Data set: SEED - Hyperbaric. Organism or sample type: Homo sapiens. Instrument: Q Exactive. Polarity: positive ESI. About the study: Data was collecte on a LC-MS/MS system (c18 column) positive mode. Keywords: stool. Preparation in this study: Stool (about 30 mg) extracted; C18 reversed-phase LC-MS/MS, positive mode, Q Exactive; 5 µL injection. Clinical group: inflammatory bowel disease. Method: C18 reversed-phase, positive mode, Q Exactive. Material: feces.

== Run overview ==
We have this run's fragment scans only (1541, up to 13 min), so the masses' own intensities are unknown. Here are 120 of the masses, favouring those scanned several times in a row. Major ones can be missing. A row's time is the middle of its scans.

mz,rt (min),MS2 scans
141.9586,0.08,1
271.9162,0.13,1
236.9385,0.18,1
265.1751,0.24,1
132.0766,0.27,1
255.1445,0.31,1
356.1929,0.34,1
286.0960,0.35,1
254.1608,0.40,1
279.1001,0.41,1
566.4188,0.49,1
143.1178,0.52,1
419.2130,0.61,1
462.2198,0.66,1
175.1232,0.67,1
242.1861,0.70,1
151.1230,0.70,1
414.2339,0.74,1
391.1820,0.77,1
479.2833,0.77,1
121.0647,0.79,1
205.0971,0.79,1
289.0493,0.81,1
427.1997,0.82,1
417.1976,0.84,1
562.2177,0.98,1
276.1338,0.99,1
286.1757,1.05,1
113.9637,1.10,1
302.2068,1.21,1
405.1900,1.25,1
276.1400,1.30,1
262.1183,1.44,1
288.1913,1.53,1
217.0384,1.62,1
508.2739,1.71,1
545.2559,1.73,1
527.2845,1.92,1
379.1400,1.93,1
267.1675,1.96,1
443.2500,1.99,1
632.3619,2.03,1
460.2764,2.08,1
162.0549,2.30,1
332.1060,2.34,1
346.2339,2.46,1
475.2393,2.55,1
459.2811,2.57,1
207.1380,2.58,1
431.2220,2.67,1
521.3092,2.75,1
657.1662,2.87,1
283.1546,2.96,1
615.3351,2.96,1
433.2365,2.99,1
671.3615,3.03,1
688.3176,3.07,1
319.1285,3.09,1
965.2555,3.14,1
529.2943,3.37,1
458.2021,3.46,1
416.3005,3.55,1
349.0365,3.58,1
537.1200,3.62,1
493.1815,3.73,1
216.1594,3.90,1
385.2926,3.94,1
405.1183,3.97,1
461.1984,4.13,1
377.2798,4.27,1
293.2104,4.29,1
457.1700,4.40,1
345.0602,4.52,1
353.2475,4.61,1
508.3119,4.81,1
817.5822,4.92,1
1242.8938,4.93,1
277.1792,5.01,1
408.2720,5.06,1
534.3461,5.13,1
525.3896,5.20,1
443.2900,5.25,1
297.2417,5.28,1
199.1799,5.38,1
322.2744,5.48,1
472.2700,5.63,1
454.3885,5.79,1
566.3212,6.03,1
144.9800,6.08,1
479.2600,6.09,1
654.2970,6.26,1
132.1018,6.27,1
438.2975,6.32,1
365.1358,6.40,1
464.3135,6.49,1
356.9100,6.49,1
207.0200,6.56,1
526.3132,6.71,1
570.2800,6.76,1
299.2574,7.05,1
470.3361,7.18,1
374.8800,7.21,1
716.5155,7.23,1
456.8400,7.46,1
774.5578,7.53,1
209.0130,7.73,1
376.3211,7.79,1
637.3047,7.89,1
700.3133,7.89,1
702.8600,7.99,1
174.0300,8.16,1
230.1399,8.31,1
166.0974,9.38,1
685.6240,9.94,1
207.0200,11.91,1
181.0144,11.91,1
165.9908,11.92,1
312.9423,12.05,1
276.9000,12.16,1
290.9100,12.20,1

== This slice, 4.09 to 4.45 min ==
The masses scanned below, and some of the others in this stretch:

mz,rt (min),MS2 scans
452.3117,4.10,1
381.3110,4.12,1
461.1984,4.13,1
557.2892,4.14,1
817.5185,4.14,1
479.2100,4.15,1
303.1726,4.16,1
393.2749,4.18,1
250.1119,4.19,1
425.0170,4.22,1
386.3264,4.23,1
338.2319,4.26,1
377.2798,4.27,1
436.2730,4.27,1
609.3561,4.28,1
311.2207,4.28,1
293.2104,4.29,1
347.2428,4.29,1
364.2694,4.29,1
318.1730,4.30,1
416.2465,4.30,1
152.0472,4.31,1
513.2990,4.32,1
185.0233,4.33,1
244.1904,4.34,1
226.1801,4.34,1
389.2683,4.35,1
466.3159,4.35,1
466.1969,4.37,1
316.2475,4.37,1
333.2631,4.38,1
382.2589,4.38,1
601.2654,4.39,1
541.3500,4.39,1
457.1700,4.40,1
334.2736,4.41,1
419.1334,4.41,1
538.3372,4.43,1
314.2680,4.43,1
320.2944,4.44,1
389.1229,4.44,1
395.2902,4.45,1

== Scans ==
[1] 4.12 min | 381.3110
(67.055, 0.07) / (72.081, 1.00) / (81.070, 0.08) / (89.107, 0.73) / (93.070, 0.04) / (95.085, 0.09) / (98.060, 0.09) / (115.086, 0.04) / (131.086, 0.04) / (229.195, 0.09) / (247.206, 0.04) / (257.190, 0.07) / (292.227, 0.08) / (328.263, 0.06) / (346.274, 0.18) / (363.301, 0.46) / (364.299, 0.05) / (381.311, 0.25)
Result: Ion formula C22H41N2O3+; adduct and structure open. (p = 1.00).
Peak assignments:
381.311 = precursor
363.301 = C22H39N2O2+ loss of H2O
346.274 = C22H36NO2+ loss of H2O + NH3
328.263 = C22H34NO+ loss of 2 H2O + NH3
292.227 = C18H30NO2+ loss of C4H11NO
247.206 = C17H27O+
131.086 = C10H11+
115.086 = C5H11N2O+
98.060 = C5H8NO+
95.085 = C7H11+
93.070 = C7H9+
89.107 = C4H13N2+
81.070 = C6H9+
72.081 = C4H10N+
67.055 = C5H7+

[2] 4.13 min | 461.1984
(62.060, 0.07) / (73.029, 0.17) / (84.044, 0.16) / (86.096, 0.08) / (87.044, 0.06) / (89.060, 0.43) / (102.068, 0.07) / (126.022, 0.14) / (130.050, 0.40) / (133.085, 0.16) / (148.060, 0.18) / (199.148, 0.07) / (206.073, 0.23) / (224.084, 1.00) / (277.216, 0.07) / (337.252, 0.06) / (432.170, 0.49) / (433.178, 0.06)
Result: Ion formula C28H30ClN2O2+; adduct and structure open. Another ion of the same compound would help confirm this. (p = 0.95).
Peak assignments:
224.084 = C12H15ClNO+
206.073 = C12H13ClN+
199.148 = C15H19+
87.044 = C4H7O2+
86.096 = C5H12N+
84.044 = C4H6NO+
73.029 = C3H5O2+
62.060 = C2H8NO+

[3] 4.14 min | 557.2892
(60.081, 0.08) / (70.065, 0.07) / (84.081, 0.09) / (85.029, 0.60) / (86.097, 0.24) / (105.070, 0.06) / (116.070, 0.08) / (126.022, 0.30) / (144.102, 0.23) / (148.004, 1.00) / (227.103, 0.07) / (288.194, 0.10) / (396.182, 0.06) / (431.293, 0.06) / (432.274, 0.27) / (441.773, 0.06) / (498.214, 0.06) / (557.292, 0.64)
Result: Small ions: 144.102 C7H14NO2+, 116.070 C5H10NO2+, 105.070 C8H9+, 86.097 C5H12N+, 85.029 C4H5O2+, 84.081 C5H10N+, 70.065 C4H8N+, 60.081 C3H10N+.

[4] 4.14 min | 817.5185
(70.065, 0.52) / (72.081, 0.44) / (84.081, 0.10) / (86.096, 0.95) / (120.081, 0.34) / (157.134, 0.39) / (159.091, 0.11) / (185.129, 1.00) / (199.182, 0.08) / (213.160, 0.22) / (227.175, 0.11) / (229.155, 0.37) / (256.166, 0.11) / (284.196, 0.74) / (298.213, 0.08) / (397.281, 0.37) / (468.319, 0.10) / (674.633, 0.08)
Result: C41H69N8O9+; most likely C41H68N8O9 as [M+H]+. No structure assigned. (p = 0.92). Class: Polypeptides.
Peak assignments:
298.213 = C15H28N3O3+
256.166 = C12H22N3O3+
229.155 = C11H21N2O3+
227.175 = C12H23N2O2+
213.160 = C11H21N2O2+
185.129 = C9H17N2O2+
159.091 = C10H11N2+
157.134 = C8H17N2O+
120.081 = C8H10N+
86.096 = C5H12N+
84.081 = C5H10N+
72.081 = C4H10N+
70.065 = C4H8N+

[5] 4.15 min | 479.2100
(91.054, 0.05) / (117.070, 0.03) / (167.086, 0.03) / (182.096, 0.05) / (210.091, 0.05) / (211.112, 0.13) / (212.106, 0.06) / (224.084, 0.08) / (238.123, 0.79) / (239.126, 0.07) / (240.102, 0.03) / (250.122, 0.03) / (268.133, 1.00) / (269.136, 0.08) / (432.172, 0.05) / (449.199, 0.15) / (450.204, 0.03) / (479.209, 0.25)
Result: C28H32ClN2O3+; most likely C28H31ClN2O3 as [M+H]+. No structure assigned. (p = 0.99). Class: Benzene and substituted derivatives.
Peak assignments:
479.209 = precursor
449.199 = C27H30ClN2O2+ loss of CH2O
432.172 = C27H27ClNO2+ loss of CH5NO
268.133 = C17H18NO2+
238.123 = C16H16NO+
224.084 = C12H15ClNO+
212.106 = C14H14NO+
211.112 = C15H15O+
210.091 = C14H12NO+
182.096 = C13H12N+
91.054 = C7H7+

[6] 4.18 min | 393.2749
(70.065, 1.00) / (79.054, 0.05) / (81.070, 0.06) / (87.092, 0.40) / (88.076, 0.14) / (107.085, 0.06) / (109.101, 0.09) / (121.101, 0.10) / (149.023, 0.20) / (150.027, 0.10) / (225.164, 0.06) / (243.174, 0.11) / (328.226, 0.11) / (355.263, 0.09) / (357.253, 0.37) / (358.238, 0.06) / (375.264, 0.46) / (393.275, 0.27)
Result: C22H37N2O4+; most likely C22H36N2O4 as [M+H]+. No structure assigned. (p = 0.83).
Peak assignments:
393.275 = precursor
375.264 = C22H35N2O3+ loss of H2O
358.238 = C22H32NO3+ loss of H2O + NH3
357.253 = C22H33N2O2+ loss of 2 H2O
328.226 = C21H30NO2+
243.174 = C17H23O+
149.023 = C8H5O3+
121.101 = C9H13+
109.101 = C8H13+
107.085 = C8H11+
88.076 = C4H10NO+
87.092 = C4H11N2+
81.070 = C6H9+
79.054 = C6H7+
70.065 = C4H8N+

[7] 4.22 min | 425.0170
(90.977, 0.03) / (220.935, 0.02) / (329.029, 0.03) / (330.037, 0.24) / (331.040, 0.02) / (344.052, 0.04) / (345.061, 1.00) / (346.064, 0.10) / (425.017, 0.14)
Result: C17H13O11S+; most likely C17H12O11S as [M+H]+. No structure assigned. (p = 0.91).
Peak assignments:
425.017 = precursor
345.061 = C17H13O8+ loss of SO3
330.037 = C16H10O8+•
Structure candidates for C17H12O11S [M+H]+, most likely first:
COc1cc2c(=O)oc3c(OC)c(OS(=O)(=O)O)cc4c(=O)oc(c1OC)c2c34 (0.11)
COc1c(-c2ccc(O)c(OS(=O)(=O)O)c2)oc2cc3c(c(O)c2c1=O)OCO3 (in silico) (0.08)
COc1c(-c2ccc(OS(=O)(=O)O)c(O)c2)oc2cc3c(c(O)c2c1=O)OCO3 (in silico) (0.05)
something else (0.76)

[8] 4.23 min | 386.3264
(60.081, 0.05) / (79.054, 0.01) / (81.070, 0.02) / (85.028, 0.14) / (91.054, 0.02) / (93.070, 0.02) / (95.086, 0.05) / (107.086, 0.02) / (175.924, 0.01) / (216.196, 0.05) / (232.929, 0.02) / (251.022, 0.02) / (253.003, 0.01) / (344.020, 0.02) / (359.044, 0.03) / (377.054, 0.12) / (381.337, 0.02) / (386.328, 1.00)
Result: Tentative composition C22H44NO4+. (p = 0.77).
Peak assignments:
386.328 = precursor
216.196 = C12H26NO2+
107.086 = C8H11+
95.086 = C7H11+
93.070 = C7H9+
91.054 = C7H7+
85.028 = C4H5O2+
81.070 = C6H9+
79.054 = C6H7+
60.081 = C3H10N+

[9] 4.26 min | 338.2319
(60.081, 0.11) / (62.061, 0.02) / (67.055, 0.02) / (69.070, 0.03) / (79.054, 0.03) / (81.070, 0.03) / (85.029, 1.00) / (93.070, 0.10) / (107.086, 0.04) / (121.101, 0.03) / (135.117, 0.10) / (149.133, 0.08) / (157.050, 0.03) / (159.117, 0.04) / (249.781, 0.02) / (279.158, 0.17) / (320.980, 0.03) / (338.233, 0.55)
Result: Fragments are those of a acylcarnitine. Mass fits CAR 12:3, C19H31NO4, as [M+H]+.
Peak assignments:
338.233 = precursor
279.158 = C16H23O4+ loss of C3H9N
149.133 = C11H17+
135.117 = C10H15+
93.070 = C7H9+
85.029 = C4H5O2+
60.081 = C3H10N+

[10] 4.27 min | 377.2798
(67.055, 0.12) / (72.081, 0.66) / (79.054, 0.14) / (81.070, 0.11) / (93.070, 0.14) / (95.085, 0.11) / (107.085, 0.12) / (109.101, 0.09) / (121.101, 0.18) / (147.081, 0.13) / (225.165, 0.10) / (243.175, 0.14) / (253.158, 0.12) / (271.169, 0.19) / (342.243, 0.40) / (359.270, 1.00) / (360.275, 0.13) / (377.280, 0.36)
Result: C22H37N2O3+; most likely C22H36N2O3 as [M+H]+. No structure assigned. (p = 0.95).
Peak assignments:
377.280 = precursor
359.270 = C22H35N2O2+ loss of H2O
342.243 = C22H32NO2+ loss of H2O + NH3
243.175 = C17H23O+
147.081 = C10H11O+
121.101 = C9H13+
109.101 = C8H13+
107.085 = C8H11+
95.085 = C7H11+
93.070 = C7H9+
81.070 = C6H9+
79.054 = C6H7+
72.081 = C4H10N+
67.055 = C5H7+

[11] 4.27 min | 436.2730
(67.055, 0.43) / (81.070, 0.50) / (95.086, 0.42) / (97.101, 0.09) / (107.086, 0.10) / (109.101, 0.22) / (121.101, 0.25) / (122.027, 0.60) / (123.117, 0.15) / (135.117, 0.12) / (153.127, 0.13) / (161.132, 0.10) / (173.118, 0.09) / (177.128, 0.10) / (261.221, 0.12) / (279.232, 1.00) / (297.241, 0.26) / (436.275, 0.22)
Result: C21H42NO6S+; most likely C21H41NO6S as [M+H]+. No structure assigned. (p = 0.91). Class: Fatty Acyls.
Peak assignments:
436.275 = precursor
279.232 = C18H31O2+
261.221 = C18H29O+
177.128 = C12H17O+
173.118 = C9H17O3+
161.132 = C12H17+
153.127 = C10H17O+
135.117 = C10H15+
123.117 = C9H15+
122.027 = C3H8NO2S+
121.101 = C9H13+
109.101 = C8H13+
107.086 = C8H11+
97.101 = C7H13+
95.086 = C7H11+
81.070 = C6H9+
67.055 = C5H7+

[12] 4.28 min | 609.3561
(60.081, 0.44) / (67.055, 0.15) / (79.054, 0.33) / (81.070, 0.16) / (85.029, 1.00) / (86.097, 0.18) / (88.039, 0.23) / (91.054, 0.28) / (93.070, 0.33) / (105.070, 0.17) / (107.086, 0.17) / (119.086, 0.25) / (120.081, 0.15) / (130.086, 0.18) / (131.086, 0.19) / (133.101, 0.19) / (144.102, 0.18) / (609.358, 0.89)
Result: Candidate ion formulas, none certain: C32H53N2O7S+, score 0.46. Small ions: 144.102 C7H14NO2+, 133.101 C10H13+, 131.086 C10H11+, 130.086 C6H12NO2+, 120.081 C8H10N+, 119.086 C9H11+, 107.086 C8H11+, 105.070 C8H9+, 93.070 C7H9+, 91.054 C7H7+, 88.039 C3H6NO2+, 86.097 C5H12N+, 85.029 C4H5O2+, 81.070 C6H9+, 79.054 C6H7+, 67.055 C5H7+, 60.081 C3H10N+.

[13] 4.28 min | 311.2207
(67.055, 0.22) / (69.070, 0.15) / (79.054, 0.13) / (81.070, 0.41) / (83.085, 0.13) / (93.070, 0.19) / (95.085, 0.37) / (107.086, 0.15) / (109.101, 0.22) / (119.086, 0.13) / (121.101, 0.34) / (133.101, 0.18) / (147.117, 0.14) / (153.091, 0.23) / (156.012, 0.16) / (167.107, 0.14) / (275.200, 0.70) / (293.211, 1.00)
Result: Ion formula C18H31O4+; adduct and structure open. (p = 1.00). Class: Fatty Acyls.
Peak assignments:
293.211 = C18H29O3+ loss of H2O
275.200 = C18H27O2+ loss of 2 H2O
167.107 = C10H15O2+
153.091 = C9H13O2+
147.117 = C11H15+
133.101 = C10H13+
121.101 = C9H13+
119.086 = C9H11+
109.101 = C8H13+
107.086 = C8H11+
95.085 = C7H11+
93.070 = C7H9+
83.085 = C6H11+
81.070 = C6H9+
79.054 = C6H7+
69.070 = C5H9+
67.055 = C5H7+

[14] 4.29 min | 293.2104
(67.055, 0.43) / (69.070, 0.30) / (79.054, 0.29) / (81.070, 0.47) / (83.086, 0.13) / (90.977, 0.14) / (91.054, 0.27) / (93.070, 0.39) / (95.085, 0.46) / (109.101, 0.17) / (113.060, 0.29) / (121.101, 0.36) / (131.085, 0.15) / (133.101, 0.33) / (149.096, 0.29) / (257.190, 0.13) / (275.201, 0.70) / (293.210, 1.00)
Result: Ion formula C18H29O3+; adduct and structure open. (p = 1.00). Class: Fatty Acyls.
Peak assignments:
293.210 = precursor
275.201 = C18H27O2+ loss of H2O
257.190 = C18H25O+ loss of 2 H2O
149.096 = C10H13O+
133.101 = C10H13+
131.085 = C10H11+
121.101 = C9H13+
113.060 = C6H9O2+
109.101 = C8H13+
95.085 = C7H11+
93.070 = C7H9+
91.054 = C7H7+
83.086 = C6H11+
81.070 = C6H9+
79.054 = C6H7+
69.070 = C5H9+
67.055 = C5H7+

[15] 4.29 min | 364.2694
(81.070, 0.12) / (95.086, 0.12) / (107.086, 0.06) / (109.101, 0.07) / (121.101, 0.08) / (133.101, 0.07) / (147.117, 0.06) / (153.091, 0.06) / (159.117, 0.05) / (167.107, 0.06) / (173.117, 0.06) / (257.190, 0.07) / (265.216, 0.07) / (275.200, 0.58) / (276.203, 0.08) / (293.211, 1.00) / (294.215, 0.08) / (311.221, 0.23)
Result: C18H38NO6+; most likely C18H34O6 as [M+NH4]+. No structure assigned. (p = 0.98). Class: Fatty Acyls.
Peak assignments:
311.221 = C18H31O4+ loss of 2 H2O + NH3
293.211 = C18H29O3+
275.200 = C18H27O2+
265.216 = C17H29O2+
173.117 = C9H17O3+
167.107 = C10H15O2+
159.117 = C12H15+
153.091 = C9H13O2+
147.117 = C11H15+
133.101 = C10H13+
121.101 = C9H13+
109.101 = C8H13+
107.086 = C8H11+
95.086 = C7H11+
81.070 = C6H9+
Structure candidates for C18H34O6 [M+NH4]+, most likely first:
Phloionic acid, O=C(O)CCCCCCCC(O)C(O)CCCCCCCC(=O)O (0.46)
something else (0.54)

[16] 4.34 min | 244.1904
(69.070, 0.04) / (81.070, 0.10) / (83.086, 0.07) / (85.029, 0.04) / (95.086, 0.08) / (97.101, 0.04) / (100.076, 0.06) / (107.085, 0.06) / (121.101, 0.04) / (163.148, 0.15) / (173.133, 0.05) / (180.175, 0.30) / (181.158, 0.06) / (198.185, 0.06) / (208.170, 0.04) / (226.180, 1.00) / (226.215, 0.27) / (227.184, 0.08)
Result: C13H26NO3+; most likely C13H25NO3 as [M+H]+. No structure assigned. (p = 0.97). Class: Fatty Acyls.
Peak assignments:
226.180 = C13H24NO2+ loss of H2O
208.170 = C13H22NO+ loss of 2 H2O
198.185 = C12H24NO+ loss of CH2O2
181.158 = C12H21O+ loss of CH5NO2
180.175 = C12H22N+ loss of CH2O2 + H2O
173.133 = C13H17+
163.148 = C12H19+
121.101 = C9H13+
107.085 = C8H11+
100.076 = C5H10NO+
95.086 = C7H11+
85.029 = C4H5O2+
83.086 = C6H11+
81.070 = C6H9+
Structure candidates for C13H25NO3 [M+H]+, most likely first:
13-amino-13-oxotridecanoic acid, NC(=O)CCCCCCCCCCCC(=O)O (in silico) (0.21)
something else (0.79)

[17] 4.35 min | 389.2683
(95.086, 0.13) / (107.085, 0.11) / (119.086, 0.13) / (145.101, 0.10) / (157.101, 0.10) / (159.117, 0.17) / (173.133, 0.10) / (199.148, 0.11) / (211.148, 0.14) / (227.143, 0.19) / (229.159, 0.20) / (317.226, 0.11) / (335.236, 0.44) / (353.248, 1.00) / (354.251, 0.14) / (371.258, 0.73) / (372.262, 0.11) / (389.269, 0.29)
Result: Ion formula C24H37O4+; adduct and structure open. (p = 1.00). Class: Steroids and steroid derivatives.
Peak assignments:
389.269 = precursor
371.258 = C24H35O3+ loss of H2O
353.248 = C24H33O2+ loss of 2 H2O
335.236 = C24H31O+ loss of 3 H2O
317.226 = C24H29+
229.159 = C16H21O+
227.143 = C16H19O+
211.148 = C16H19+
199.148 = C15H19+
173.133 = C13H17+
159.117 = C12H15+
157.101 = C12H13+
145.101 = C11H13+
119.086 = C9H11+
107.085 = C8H11+
95.086 = C7H11+

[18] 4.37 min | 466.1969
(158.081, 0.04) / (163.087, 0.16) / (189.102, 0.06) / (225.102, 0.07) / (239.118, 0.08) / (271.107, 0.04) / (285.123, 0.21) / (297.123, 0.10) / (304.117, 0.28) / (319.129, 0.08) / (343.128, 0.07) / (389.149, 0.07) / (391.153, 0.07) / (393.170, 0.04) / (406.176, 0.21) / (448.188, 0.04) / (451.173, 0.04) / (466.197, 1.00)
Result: C25H28N3O6+; most likely C25H27N3O6 as [M+H]+. No structure assigned. (p = 0.96). Class: Tetrapyrroles and derivatives.
Peak assignments:
466.197 = precursor
451.173 = C24H25N3O6+•
448.188 = C25H26N3O5+ loss of H2O
406.176 = C23H24N3O4+ loss of C2H4O2
393.170 = C24H25O5+ loss of CH3N3O
391.153 = C24H23O5+ loss of CH5N3O
389.149 = C23H21N2O4+ loss of C2H7NO2
343.128 = C18H19N2O5+
319.129 = C16H19N2O5+
304.117 = C16H18NO5+
297.123 = C17H17N2O3+
285.123 = C16H17N2O3+
271.107 = C15H15N2O3+
239.118 = C15H15N2O+
225.102 = C14H13N2O+
189.102 = C11H13N2O+
163.087 = C9H11N2O+
158.081 = C7H12NO3+
Structure candidates for C25H27N3O6 [M+H]+, most likely first:
Uroerythrin, C=CC1=C(C)C(=O)N=C1C=c1[nH]c(=Cc2[nH]c(O)c(C)c2CCC(=O)O)c(CCC(=O)O)c1C (0.29)
C=CC1=C(C)C(=Cc2[nH]c(C=C3NC(=O)C(C)=C3CCC(=O)O)c(CCC(=O)O)c2C)NC1=O (0.25)
something else (0.46)

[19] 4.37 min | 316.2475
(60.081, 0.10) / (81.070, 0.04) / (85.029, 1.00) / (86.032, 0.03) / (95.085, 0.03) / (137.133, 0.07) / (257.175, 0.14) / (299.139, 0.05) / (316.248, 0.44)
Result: CAR 10:0, C17H33NO4, [M+H]+ (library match). Class: acylcarnitine.
Peak assignments:
316.248 = precursor
257.175 = C14H25O4+ loss of C3H9N
95.085 = C7H11+
85.029 = C4H5O2+
81.070 = C6H9+
60.081 = C3H10N+

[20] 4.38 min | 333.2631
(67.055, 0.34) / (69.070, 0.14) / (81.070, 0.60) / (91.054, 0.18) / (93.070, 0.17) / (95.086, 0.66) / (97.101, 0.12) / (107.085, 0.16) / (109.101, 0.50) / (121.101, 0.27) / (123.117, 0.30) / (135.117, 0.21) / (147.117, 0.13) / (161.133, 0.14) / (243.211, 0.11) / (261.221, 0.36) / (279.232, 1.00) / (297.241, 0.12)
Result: Level 3: related to the [M+H]+ ion of 13,14-dihydro Prostaglandin F1-alpha, CCCCCC(O)CCC1C(O)CC(O)C1CCCCCCC(=O)O, with -C2H2 (-26.0157 Da). Ion C18H37O5+, neutral C18H36O5. Probably C2H2 fewer; the site is not known. The scaffold is a hypothesis.
Peak assignments:
297.241 = C18H33O3+ loss of 2 H2O
279.232 = C18H31O2+ loss of 3 H2O
261.221 = C18H29O+
243.211 = C18H27+
161.133 = C12H17+
147.117 = C11H15+
135.117 = C10H15+
123.117 = C9H15+
121.101 = C9H13+
109.101 = C8H13+
107.085 = C8H11+
97.101 = C7H13+
95.086 = C7H11+
93.070 = C7H9+
91.054 = C7H7+
81.070 = C6H9+
69.070 = C5H9+
67.055 = C5H7+

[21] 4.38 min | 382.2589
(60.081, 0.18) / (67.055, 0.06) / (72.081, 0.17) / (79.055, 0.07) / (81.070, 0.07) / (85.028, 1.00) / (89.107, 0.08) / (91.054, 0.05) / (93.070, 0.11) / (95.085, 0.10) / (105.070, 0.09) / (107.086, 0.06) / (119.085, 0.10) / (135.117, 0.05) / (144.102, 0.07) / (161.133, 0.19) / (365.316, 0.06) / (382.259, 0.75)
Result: CAR 14:3;O, C21H35NO5, [M+H]+; acylcarnitine by its class-specific fragments.
Peak assignments:
382.259 = precursor
161.133 = C12H17+
144.102 = C7H14NO2+
135.117 = C10H15+
119.085 = C9H11+
107.086 = C8H11+
105.070 = C8H9+
95.085 = C7H11+
93.070 = C7H9+
91.054 = C7H7+
85.028 = C4H5O2+
81.070 = C6H9+
79.055 = C6H7+
72.081 = C4H10N+
67.055 = C5H7+
60.081 = C3H10N+

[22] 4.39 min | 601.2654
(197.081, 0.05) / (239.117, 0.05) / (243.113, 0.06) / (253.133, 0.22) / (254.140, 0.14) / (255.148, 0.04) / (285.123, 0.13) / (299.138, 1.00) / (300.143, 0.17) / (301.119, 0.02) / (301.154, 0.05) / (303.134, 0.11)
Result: Ion formula C33H37N4O7+; adduct and structure open. (p = 0.95). Class: Tetrapyrroles and derivatives.
Peak assignments:
303.134 = C16H19N2O4+
301.154 = C17H21N2O3+
299.138 = C17H19N2O3+
285.123 = C16H17N2O3+
254.140 = C16H18N2O+•
253.133 = C16H17N2O+
243.113 = C14H15N2O2+
239.117 = C15H15N2O+
197.081 = C10H13O4+

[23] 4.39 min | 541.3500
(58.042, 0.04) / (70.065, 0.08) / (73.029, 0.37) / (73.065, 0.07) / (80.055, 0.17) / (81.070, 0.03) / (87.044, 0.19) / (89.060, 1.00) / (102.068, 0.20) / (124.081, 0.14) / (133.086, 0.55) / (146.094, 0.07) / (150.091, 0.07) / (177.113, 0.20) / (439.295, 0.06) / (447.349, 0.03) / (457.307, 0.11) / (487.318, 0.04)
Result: Small ions: 150.091 C9H12NO+, 133.086 C6H13O3+, 89.060 C4H9O2+, 87.044 C4H7O2+, 73.065 C4H9O+, 73.029 C3H5O2+, 70.065 C4H8N+.

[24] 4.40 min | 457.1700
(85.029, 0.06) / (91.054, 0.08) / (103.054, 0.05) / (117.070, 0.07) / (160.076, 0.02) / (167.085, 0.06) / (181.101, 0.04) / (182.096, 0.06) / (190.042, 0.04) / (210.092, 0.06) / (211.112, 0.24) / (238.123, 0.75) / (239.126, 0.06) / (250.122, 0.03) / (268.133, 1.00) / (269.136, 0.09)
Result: Small ions: 117.070 C9H9+, 103.054 C8H7+, 91.054 C7H7+, 85.029 C4H5O2+.

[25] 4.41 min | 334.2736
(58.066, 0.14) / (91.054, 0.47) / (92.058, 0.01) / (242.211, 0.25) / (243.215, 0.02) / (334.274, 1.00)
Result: C21H36NO2+; most likely C21H36NO2 as [M]+. No structure assigned. (p = 0.98). Class: Benzene and substituted derivatives.
Peak assignments:
334.274 = precursor
242.211 = C14H28NO2+ loss of C7H8
91.054 = C7H7+
58.066 = C3H8N+
Structure candidates for C21H36NO2 [M]+, most likely first:
C[N+](C)(CCCCCCCCCCCC(=O)O)Cc1ccccc1 (in silico) (0.20)
something else (0.80)

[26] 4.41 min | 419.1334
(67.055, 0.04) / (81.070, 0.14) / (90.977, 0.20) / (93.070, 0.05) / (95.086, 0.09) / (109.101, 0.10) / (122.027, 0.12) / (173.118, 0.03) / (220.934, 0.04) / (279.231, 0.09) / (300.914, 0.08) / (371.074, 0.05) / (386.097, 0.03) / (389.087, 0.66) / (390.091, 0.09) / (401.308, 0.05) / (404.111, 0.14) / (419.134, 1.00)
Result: C21H23O9+; most likely C21H22O9 as [M+H]+. No structure assigned. (p = 0.77). Class: Flavonoids.
Peak assignments:
419.134 = precursor
404.111 = C20H20O9+•
389.087 = C19H17O9+ loss of C2H6
173.118 = C9H17O3+
109.101 = C8H13+
95.086 = C7H11+
93.070 = C7H9+
81.070 = C6H9+
67.055 = C5H7+
Structure candidates for C21H22O9 [M+H]+, most likely first:
Natsudaidain, COc1ccc(-c2oc3c(OC)c(OC)c(OC)c(OC)c3c(=O)c2O)cc1OC (0.11)
8-Hydroxy-3,5,7,3',4',5'-hexamethoxyflavone, COc1cc(-c2oc3c(O)c(OC)cc(OC)c3c(=O)c2OC)cc(OC)c1OC (0.07)
Gardenin A, COc1cc(-c2cc(=O)c3c(O)c(OC)c(OC)c(OC)c3o2)cc(OC)c1OC (0.05)
4'-Hydroxy-3',5,5',6,7,8-hexamethoxyflavone, COc1cc(-c2cc(=O)c3c(OC)c(OC)c(OC)c(OC)c3o2)cc(OC)c1O (0.04)
3'-Hydroxy-5,6,7,8,4',5'-hexamethoxyflavone, COc1cc(-c2cc(=O)c3c(OC)c(OC)c(OC)c(OC)c3o2)cc(O)c1OC (0.03)
something else (0.70)

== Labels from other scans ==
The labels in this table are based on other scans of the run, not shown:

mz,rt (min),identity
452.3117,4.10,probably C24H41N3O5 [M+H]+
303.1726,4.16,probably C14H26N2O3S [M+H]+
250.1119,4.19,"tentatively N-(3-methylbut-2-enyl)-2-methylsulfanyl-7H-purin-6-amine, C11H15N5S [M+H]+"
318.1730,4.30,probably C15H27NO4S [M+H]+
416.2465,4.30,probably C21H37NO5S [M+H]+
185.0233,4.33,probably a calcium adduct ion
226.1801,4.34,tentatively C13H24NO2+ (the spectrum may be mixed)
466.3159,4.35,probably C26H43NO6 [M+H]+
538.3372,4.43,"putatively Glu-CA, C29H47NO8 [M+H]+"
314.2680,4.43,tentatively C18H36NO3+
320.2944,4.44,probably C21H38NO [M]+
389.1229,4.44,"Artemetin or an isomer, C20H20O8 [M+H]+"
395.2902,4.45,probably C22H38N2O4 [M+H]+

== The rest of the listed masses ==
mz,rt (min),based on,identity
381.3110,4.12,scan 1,C22H41N2O3+
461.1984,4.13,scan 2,probably C28H30ClN2O2+
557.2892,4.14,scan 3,unassigned
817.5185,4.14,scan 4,probably C41H68N8O9 [M+H]+
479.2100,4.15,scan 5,probably C28H31ClN2O3 [M+H]+
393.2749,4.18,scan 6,probably C22H36N2O4 [M+H]+
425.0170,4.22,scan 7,probably C17H12O11S [M+H]+
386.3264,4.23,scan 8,tentatively C22H44NO4+
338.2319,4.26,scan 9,"CAR 12:3, C19H31NO4 [M+H]+"
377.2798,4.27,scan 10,probably C22H36N2O3 [M+H]+
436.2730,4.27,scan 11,probably C21H41NO6S [M+H]+
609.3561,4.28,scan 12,unassigned
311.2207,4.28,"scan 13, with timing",probably [M+H-2H2O]+ of the molecule that gives 364.2694 (C18H34O6)
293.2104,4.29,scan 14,C18H29O3+
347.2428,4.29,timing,probably [M+H]+ of the molecule that gives 364.2694 (C18H34O6)
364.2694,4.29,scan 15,probably C18H34O6 [M+NH4]+
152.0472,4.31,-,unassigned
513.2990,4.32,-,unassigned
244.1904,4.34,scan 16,probably C13H25NO3 [M+H]+
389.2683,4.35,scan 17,C24H37O4+
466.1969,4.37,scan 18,probably C25H27N3O6 [M+H]+
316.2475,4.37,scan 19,"putatively CAR 10:0, C17H33NO4 [M+H]+"
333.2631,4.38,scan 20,probably C18H36O5 [M+H]+
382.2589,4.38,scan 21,"CAR 14:3;O, C21H35NO5 [M+H]+"
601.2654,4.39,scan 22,C33H37N4O7+
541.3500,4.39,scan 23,unassigned
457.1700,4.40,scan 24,unassigned
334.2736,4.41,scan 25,probably C21H36NO2 [M]+
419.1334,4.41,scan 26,probably C21H22O9 [M+H]+

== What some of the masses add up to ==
- At 4.29 min, 3 masses probably come from one molecule, C18H34O6: 364.2694 [M+NH4]+, 347.2428 [M+H]+ and 311.2207 [M+H-2H2O]+.